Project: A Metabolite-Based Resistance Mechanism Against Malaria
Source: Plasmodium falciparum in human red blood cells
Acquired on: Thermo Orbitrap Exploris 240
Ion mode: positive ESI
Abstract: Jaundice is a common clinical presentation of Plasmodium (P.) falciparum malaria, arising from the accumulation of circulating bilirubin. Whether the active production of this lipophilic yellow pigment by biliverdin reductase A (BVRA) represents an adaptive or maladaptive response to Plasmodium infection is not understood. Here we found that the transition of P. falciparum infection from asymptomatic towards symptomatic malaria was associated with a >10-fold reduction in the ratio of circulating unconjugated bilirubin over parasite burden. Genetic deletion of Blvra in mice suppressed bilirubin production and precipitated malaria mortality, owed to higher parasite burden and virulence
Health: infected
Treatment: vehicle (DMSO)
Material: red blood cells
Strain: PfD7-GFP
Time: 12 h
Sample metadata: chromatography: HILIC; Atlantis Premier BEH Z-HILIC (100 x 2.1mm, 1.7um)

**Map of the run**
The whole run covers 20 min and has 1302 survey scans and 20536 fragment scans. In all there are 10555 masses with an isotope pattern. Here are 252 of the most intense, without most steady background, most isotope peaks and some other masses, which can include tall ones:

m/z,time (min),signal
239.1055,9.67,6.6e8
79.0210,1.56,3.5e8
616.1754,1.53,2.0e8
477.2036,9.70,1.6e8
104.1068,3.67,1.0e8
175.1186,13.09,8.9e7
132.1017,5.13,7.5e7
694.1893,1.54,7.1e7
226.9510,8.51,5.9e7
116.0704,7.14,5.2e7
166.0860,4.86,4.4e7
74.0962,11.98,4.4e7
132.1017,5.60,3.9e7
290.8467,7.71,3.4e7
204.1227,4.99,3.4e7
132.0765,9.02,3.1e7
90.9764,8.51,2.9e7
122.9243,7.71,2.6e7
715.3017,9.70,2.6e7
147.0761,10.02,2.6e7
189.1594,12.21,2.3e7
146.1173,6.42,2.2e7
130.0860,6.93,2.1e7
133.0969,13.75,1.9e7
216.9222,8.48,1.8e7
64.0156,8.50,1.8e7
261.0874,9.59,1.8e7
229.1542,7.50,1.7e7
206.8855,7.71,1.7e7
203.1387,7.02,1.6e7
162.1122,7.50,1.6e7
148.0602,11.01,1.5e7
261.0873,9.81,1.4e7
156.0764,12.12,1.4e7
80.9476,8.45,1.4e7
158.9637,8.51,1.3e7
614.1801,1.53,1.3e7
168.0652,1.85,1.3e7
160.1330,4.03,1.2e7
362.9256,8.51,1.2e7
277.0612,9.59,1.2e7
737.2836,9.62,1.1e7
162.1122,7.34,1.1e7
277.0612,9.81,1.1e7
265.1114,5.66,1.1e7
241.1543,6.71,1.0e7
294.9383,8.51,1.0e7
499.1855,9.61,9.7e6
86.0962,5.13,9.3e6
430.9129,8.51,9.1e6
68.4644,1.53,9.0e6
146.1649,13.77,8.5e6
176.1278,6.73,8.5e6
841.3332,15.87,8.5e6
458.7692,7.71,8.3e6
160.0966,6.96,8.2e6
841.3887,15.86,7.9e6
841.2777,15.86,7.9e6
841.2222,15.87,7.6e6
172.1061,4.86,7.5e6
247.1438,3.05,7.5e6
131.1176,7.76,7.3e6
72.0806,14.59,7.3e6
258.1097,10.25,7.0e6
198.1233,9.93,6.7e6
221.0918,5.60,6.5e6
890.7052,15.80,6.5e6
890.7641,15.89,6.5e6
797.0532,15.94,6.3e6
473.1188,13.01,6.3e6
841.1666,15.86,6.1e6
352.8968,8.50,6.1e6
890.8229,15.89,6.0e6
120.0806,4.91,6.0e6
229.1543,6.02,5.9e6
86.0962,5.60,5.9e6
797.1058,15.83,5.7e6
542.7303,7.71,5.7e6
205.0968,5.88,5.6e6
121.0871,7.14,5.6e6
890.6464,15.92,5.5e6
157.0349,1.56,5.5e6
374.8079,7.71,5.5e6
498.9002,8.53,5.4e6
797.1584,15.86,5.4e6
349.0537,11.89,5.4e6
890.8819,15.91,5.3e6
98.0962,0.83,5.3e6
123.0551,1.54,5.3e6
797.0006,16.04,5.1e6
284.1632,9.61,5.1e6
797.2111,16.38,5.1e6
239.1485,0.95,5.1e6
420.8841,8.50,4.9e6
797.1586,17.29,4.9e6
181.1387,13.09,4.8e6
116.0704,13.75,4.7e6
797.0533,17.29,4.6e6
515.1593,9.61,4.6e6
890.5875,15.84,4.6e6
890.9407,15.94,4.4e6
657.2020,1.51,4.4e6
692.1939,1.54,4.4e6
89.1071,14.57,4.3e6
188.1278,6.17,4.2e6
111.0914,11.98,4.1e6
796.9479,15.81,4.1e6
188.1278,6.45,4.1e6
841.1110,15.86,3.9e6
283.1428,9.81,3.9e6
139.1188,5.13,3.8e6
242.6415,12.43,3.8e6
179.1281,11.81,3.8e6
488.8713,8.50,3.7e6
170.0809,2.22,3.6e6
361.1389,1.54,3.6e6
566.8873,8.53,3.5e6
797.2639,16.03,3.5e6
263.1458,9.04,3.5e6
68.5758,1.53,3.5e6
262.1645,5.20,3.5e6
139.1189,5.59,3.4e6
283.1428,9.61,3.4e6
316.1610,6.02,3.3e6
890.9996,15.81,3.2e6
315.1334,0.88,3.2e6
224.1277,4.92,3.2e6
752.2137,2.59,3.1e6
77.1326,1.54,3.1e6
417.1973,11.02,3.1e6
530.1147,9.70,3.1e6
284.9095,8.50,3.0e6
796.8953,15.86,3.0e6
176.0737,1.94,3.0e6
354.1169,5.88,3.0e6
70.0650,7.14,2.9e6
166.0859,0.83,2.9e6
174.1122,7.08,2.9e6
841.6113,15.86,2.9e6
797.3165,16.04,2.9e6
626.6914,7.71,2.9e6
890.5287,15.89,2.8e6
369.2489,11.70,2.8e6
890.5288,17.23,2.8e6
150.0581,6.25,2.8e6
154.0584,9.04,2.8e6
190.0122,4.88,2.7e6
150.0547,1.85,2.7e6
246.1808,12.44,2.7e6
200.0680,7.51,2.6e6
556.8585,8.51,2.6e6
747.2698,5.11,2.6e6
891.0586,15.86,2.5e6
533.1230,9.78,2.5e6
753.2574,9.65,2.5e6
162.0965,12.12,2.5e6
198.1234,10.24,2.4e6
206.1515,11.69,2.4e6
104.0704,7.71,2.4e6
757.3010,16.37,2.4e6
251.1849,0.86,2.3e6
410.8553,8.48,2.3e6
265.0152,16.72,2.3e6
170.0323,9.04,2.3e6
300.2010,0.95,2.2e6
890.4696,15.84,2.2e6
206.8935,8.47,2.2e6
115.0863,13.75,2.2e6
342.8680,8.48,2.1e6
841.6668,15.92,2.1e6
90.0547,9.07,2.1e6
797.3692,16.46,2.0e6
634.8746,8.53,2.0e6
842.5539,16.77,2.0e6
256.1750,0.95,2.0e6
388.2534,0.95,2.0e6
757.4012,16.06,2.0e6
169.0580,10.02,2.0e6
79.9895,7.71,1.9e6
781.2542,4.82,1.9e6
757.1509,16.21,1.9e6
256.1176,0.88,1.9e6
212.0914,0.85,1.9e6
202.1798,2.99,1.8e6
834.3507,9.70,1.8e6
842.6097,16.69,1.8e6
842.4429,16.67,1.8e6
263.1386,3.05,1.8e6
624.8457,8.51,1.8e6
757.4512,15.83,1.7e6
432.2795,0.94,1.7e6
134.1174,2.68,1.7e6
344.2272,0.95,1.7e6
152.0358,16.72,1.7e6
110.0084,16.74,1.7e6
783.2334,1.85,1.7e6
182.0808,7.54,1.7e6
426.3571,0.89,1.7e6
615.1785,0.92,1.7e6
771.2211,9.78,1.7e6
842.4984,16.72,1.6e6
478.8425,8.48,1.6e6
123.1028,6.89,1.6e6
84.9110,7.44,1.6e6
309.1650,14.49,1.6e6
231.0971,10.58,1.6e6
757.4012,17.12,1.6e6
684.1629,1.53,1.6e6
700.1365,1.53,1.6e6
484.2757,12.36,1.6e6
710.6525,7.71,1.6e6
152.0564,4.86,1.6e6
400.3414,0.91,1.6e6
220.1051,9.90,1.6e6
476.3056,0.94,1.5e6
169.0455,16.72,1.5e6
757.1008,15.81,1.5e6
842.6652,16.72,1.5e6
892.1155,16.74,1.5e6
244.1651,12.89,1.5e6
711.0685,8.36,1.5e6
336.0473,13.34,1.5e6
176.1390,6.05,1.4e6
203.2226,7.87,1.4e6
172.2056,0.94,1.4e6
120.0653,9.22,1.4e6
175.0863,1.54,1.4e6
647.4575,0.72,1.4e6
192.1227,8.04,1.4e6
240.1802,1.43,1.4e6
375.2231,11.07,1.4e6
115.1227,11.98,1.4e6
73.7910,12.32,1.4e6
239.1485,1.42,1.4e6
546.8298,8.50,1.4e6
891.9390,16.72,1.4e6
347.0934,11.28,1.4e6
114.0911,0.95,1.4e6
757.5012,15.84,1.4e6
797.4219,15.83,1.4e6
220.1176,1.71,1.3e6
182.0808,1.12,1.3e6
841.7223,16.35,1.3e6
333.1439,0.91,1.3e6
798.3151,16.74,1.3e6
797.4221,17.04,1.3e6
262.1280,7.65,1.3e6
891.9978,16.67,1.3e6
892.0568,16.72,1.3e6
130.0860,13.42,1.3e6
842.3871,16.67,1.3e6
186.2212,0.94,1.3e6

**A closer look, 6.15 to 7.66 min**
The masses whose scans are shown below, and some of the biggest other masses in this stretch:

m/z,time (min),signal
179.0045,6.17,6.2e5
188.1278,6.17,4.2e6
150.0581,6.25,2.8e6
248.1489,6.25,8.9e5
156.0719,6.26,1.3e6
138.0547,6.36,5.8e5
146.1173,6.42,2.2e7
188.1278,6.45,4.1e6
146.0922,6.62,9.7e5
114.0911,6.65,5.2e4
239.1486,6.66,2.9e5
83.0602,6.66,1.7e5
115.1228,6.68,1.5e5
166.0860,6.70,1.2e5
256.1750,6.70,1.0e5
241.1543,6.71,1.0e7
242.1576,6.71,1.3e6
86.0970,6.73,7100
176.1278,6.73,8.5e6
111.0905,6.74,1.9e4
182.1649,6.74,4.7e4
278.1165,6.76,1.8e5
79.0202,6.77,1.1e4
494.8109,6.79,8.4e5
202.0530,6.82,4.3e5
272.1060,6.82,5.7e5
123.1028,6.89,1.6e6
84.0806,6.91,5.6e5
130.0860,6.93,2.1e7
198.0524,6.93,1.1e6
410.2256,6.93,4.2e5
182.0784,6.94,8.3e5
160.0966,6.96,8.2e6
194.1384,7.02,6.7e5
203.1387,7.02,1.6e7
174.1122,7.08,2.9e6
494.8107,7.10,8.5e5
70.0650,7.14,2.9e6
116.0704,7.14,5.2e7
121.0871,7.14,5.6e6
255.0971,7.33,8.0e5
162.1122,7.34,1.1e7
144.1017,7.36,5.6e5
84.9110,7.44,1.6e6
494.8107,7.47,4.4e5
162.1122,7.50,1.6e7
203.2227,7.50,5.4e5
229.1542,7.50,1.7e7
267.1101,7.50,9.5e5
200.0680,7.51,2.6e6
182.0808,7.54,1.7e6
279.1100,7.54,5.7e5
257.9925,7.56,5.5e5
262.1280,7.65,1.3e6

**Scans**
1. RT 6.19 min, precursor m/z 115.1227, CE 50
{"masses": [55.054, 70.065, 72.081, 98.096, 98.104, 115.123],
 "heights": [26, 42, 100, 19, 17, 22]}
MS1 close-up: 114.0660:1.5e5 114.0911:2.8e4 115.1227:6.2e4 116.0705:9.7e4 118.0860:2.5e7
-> C6H15N2+; most likely C6H14N2 as [M+H]+. No structure assigned. Confidence 0.73.
Possible structures for C6H14N2 [M+H]+ (probability): 2,4,5-trimethylimidazolidine, CC1NC(C)C(C)N1, p=5% | 2-methyl-1,3-diazepane, CC1NCCCCN1, p=4% | N'-ethenylbutane-1,4-diamine, C=CNCCCCN, p=4% | 2-(aziridin-1-yl)-2-methylpropan-1-amine, CC(C)(CN)N1CC1, p=3% | something else, p=84%
Annotated peaks: 55.054 C4H7+ loss of C2H8N2 | 70.065 C4H8N+ loss of C2H7N | 72.081 C4H10N+ loss of C2H5N | 98.096 C6H12N+ loss of NH3 | 115.123 precursor

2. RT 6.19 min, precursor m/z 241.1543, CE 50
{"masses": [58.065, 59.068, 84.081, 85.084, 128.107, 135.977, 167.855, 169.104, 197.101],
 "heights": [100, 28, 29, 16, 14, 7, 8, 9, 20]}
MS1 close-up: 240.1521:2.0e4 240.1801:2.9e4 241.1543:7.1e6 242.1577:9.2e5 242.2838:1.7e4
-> The ion is C12H21N2O3+. Confidence 0.99.
Possible structures for C12H17NO3 [M+NH4]+ (probability): Ethamivan, CCN(CC)C(=O)c1ccc(O)c(OC)c1, p=15% | something else, p=85%
Annotated peaks: 58.065 C3H8N+ | 84.081 C5H10N+ | 128.107 C7H14NO+

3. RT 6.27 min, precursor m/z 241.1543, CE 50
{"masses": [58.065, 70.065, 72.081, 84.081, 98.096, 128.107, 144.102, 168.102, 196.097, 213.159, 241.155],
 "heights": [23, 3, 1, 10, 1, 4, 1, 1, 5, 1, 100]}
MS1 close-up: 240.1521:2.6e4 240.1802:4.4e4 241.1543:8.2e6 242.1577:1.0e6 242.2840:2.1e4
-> The ion is C12H21N2O3+. Confidence 1.00. Likely class: Carboxylic acids and derivatives.
Annotated peaks: 58.065 C3H8N+ | 70.065 C4H8N+ | 84.081 C5H10N+ | 98.096 C6H12N+ | 128.107 C7H14NO+ | 144.102 C7H14NO2+ loss of C5H7NO | 168.102 C9H14NO2+ loss of C3H7NO | 196.097 C10H14NO3+ loss of C2H7N | 241.155 precursor

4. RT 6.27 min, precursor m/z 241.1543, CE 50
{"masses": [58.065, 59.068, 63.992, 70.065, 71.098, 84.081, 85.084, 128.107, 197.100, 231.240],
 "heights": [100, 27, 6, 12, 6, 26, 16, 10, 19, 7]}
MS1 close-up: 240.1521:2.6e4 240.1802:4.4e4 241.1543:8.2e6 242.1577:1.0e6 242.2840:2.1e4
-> The ion is C12H21N2O3+. Confidence 0.99.
Possible structures for C12H17NO3 [M+NH4]+ (probability): Ethamivan, CCN(CC)C(=O)c1ccc(O)c(OC)c1, p=15% | something else, p=85%
Annotated peaks: 58.065 C3H8N+ | 70.065 C4H8N+ | 84.081 C5H10N+ | 128.107 C7H14NO+

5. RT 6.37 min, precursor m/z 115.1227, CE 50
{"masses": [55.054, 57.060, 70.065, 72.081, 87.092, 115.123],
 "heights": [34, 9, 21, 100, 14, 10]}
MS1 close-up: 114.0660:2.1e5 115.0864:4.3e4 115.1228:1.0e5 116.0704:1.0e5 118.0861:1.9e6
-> C6H15N2+; most likely C6H14N2 as [M+H]+. No structure assigned. Confidence 0.74.
Possible structures for C6H14N2 [M+H]+ (probability): 2,4,5-trimethylimidazolidine, CC1NC(C)C(C)N1, p=5% | 2-methyl-1,3-diazepane, CC1NCCCCN1, p=4% | N'-ethenylbutane-1,4-diamine, C=CNCCCCN, p=4% | 2-(aziridin-1-yl)-2-methylpropan-1-amine, CC(C)(CN)N1CC1, p=3% | something else, p=84%
Annotated peaks: 55.054 C4H7+ loss of C2H8N2 | 70.065 C4H8N+ loss of C2H7N | 72.081 C4H10N+ loss of C2H5N | 87.092 C4H11N2+ loss of C2H4 | 115.123 precursor

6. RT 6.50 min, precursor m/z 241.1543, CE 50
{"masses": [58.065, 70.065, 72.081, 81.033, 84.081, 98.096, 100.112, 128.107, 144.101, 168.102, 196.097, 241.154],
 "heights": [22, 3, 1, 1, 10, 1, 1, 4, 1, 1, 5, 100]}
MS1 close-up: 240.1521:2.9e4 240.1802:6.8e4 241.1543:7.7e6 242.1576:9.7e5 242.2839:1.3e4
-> The ion is C12H21N2O3+. Confidence 1.00. Likely class: Carboxylic acids and derivatives.
Annotated peaks: 58.065 C3H8N+ | 70.065 C4H8N+ | 84.081 C5H10N+ | 98.096 C6H12N+ | 128.107 C7H14NO+ | 144.101 C7H14NO2+ loss of C5H7NO | 196.097 C10H14NO3+ loss of C2H7N | 241.154 precursor

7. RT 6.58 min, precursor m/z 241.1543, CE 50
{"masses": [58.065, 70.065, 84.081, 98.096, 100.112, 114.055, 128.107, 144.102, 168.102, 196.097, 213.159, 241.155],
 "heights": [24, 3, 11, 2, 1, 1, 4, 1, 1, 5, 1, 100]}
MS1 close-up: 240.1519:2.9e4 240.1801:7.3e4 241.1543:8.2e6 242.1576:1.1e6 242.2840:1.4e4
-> The ion is C12H21N2O3+. Confidence 1.00. Likely class: Carboxylic acids and derivatives.
Annotated peaks: 58.065 C3H8N+ | 70.065 C4H8N+ | 84.081 C5H10N+ | 98.096 C6H12N+ | 128.107 C7H14NO+ | 144.102 C7H14NO2+ loss of C5H7NO | 196.097 C10H14NO3+ loss of C2H7N | 241.155 precursor

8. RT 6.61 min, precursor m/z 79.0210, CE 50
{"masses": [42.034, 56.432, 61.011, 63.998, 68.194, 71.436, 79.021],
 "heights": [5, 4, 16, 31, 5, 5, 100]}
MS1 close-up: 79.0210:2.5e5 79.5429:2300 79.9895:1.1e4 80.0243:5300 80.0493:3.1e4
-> [M+H]+ of C2H6OS, probably Dimethyl sulfoxide, C[S+](C)[O-]. Confidence 0.89.
Possible structures for C2H6OS [M+H]+ (probability): Dimethyl sulfoxide, C[S+](C)[O-], p=89% | something else, p=11%
Annotated peaks: 61.011 C2H5S+ loss of H2O | 79.021 precursor

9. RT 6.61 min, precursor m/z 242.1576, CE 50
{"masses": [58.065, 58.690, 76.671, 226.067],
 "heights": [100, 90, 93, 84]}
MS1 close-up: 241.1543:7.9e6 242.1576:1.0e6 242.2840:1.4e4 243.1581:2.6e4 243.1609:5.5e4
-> The ion is C12H21N2O3+. What was isolated is the M+1 isotope of that ion.

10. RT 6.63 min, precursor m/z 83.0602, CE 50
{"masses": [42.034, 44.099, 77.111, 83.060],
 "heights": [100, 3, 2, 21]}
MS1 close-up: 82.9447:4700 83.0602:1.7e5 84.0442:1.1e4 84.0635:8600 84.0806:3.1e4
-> The ion is C4H7N2+. This scan alone may not settle the call. Confidence 0.98.
Annotated peaks: 42.034 C2H4N+ loss of C2H3N | 83.060 precursor

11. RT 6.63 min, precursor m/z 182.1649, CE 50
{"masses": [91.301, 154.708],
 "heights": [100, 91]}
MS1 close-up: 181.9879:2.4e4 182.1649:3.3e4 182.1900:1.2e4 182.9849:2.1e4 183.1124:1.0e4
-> Tentative composition C10H20N3+. This scan alone may not settle the call. Some main peaks are unassigned, so the spectrum may be mixed. The spectrum may be mixed.

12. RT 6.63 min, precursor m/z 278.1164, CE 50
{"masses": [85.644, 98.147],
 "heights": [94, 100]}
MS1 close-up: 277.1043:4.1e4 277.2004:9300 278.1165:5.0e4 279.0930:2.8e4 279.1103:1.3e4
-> Tentative composition C10H20N3O4S+. This scan alone may not settle the call. Some main peaks are unassigned, so the spectrum may be mixed.

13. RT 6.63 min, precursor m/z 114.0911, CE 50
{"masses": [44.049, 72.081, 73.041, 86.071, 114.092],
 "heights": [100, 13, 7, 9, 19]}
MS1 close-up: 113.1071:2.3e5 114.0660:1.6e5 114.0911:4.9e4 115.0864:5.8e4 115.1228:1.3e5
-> The ion is C6H12NO+. Confidence 0.99.
Annotated peaks: 44.049 C2H6N+ loss of C4H6O | 72.081 C4H10N+ loss of C2H2O | 114.092 precursor

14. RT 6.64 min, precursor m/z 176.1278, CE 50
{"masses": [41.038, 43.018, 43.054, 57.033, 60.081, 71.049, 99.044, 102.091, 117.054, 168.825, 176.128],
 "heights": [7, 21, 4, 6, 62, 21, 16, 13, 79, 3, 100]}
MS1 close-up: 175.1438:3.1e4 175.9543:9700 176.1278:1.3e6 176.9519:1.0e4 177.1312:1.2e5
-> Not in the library, but it fragments like Carnitine (C[N+](C)(C)CC(O)CC(=O)[O-]) offset by +14.0157 = +CH2. Formula C8H17NO3, [M+H]+. Probably one more CH2 (methylated form or homolog); the site is not known.
Annotated peaks: 41.038 C3H5+ | 43.018 C2H3O+ | 43.054 C3H7+ | 57.033 C3H5O+ | 60.081 C3H10N+ | 71.049 C4H7O+ | 99.044 C5H7O2+ | 102.091 C5H12NO+ loss of C3H6O2 | 117.054 C5H9O3+ loss of C3H9N | 176.128 precursor

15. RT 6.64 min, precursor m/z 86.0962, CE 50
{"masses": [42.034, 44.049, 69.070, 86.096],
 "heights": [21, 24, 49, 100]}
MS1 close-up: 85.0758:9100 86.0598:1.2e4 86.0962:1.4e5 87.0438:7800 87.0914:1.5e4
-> The ion is C5H12N+. Possibly formed in the source. Confidence 1.00.
Annotated peaks: 42.034 C2H4N+ loss of C3H8 | 44.049 C2H6N+ loss of C3H6 | 69.070 C5H9+ loss of NH3 | 86.096 precursor

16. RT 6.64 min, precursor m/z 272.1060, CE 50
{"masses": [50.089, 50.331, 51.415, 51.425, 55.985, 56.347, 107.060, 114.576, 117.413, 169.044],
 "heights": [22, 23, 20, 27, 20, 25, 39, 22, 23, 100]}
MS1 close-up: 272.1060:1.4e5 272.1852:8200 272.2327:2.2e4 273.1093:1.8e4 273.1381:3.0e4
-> The ion is C11H18N3O3S+. This scan alone may not settle the call. Some main peaks are unassigned, so the spectrum may be mixed.

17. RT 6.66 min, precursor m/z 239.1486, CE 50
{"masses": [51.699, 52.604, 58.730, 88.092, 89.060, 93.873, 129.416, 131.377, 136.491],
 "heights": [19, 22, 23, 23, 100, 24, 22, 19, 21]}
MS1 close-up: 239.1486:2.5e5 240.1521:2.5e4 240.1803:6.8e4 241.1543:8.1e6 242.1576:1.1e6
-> The ion is C10H23O6+. Some main peaks are unassigned, so the spectrum may be mixed.

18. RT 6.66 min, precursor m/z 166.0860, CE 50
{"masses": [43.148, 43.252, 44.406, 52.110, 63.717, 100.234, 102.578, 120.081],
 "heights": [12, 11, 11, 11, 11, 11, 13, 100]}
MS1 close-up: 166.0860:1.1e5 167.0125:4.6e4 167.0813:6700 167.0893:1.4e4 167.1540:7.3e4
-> C9H12NO2+; most likely C9H11NO2 as [M+H]+. No structure assigned. This scan alone may not settle the call. Confidence 0.79.
Possible structures for C9H11NO2 [M+H]+ (probability): Phenylalanine, NC(Cc1ccccc1)C(=O)O, p=13% | something else, p=87%
Annotated peaks: 120.081 C8H10N+ loss of CH2O2

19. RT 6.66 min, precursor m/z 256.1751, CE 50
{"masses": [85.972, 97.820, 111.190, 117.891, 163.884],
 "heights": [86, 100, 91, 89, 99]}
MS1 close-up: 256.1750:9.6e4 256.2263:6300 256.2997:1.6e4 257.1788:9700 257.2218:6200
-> The ion is C10H26NO6+. Another ion of the same compound would help confirm this. Some main peaks are unassigned, so the spectrum may be mixed.

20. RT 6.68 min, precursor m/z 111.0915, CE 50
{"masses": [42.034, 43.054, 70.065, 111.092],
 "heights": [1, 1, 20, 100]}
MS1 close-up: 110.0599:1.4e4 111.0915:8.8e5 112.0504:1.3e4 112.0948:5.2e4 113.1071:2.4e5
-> The ion is C6H11N2+. Confidence 0.99.
Annotated peaks: 42.034 C2H4N+ loss of C4H7N | 43.054 C3H7+ loss of C3H4N2 | 70.065 C4H8N+ loss of C2H3N | 111.092 precursor

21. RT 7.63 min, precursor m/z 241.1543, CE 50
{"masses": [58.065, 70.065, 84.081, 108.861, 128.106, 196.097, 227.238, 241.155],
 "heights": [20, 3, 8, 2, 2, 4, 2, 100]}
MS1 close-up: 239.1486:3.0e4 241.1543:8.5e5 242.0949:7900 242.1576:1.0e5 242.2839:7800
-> The ion is C12H21N2O3+. Confidence 1.00. Likely class: Carboxylic acids and derivatives.
Annotated peaks: 58.065 C3H8N+ | 70.065 C4H8N+ | 84.081 C5H10N+ | 128.106 C7H14NO+ | 196.097 C10H14NO3+ loss of C2H7N | 241.155 precursor

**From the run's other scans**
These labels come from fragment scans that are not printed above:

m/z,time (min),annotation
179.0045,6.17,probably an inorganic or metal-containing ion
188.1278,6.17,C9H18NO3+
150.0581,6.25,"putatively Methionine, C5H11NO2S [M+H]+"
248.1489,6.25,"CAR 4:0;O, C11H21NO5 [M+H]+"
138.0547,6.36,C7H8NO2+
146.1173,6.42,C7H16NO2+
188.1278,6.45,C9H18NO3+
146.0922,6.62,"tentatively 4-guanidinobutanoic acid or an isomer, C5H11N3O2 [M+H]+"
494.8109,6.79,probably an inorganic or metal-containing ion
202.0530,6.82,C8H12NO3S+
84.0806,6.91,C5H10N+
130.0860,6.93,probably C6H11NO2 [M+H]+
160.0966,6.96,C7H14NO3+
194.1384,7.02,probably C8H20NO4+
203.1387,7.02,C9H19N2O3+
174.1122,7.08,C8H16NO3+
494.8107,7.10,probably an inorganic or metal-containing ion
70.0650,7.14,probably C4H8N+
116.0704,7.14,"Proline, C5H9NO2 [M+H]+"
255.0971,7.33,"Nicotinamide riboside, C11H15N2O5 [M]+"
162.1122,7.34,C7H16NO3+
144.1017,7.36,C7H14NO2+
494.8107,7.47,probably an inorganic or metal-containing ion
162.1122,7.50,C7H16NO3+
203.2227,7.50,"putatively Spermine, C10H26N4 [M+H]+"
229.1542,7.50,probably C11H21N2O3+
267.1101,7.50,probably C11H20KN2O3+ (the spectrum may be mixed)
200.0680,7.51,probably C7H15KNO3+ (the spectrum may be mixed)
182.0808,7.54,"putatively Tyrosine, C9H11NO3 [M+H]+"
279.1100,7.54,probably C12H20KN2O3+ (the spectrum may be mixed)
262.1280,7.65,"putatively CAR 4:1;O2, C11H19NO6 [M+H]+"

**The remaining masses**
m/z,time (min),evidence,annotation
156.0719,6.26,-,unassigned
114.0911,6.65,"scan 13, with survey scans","probably an isotope peak of 112.0948, and not the ion that its scan alone suggests"
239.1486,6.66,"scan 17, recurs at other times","probably C10H23O6+ (the spectrum may be mixed) (perhaps background, or a peak's tail)"
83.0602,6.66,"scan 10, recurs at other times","probably C4H7N2+ (perhaps background, or a peak's tail)"
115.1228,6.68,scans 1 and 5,probably C6H14N2 [M+H]+
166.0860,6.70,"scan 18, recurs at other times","probably C9H11NO2 [M+H]+ (perhaps background, or a peak's tail)"
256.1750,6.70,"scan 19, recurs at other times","probably C10H26NO6+ (the spectrum may be mixed) (perhaps background, or a peak's tail)"
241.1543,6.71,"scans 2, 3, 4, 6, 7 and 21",C12H21N2O3+
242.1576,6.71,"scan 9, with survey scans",probably an isotope peak of 241.1543
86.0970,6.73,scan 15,C5H12N+
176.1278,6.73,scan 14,probably C8H17NO3 [M+H]+
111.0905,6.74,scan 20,C6H11N2+
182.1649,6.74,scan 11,tentatively C10H20N3+ (the spectrum may be mixed)
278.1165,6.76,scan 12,tentatively C10H20N3O4S+ (the spectrum may be mixed)
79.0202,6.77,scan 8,"likely Dimethyl sulfoxide, C2H6OS [M+H]+, usually a lab contaminant"
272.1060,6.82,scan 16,probably C11H18N3O3S+ (the spectrum may be mixed)
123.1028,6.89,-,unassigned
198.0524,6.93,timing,probably [M+K]+ of the molecule that gives 160.0966 (C7H13NO3)
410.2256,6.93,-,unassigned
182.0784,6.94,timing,probably [M+Na]+ of the molecule that gives 160.0966 (C7H13NO3)
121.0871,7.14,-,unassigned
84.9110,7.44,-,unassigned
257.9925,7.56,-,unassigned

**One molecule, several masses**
- At 6.96 min, 3 masses probably come from one molecule, C7H13NO3: 160.0966 [M+H]+, 182.0784 [M+Na]+ and 198.0524 [M+K]+.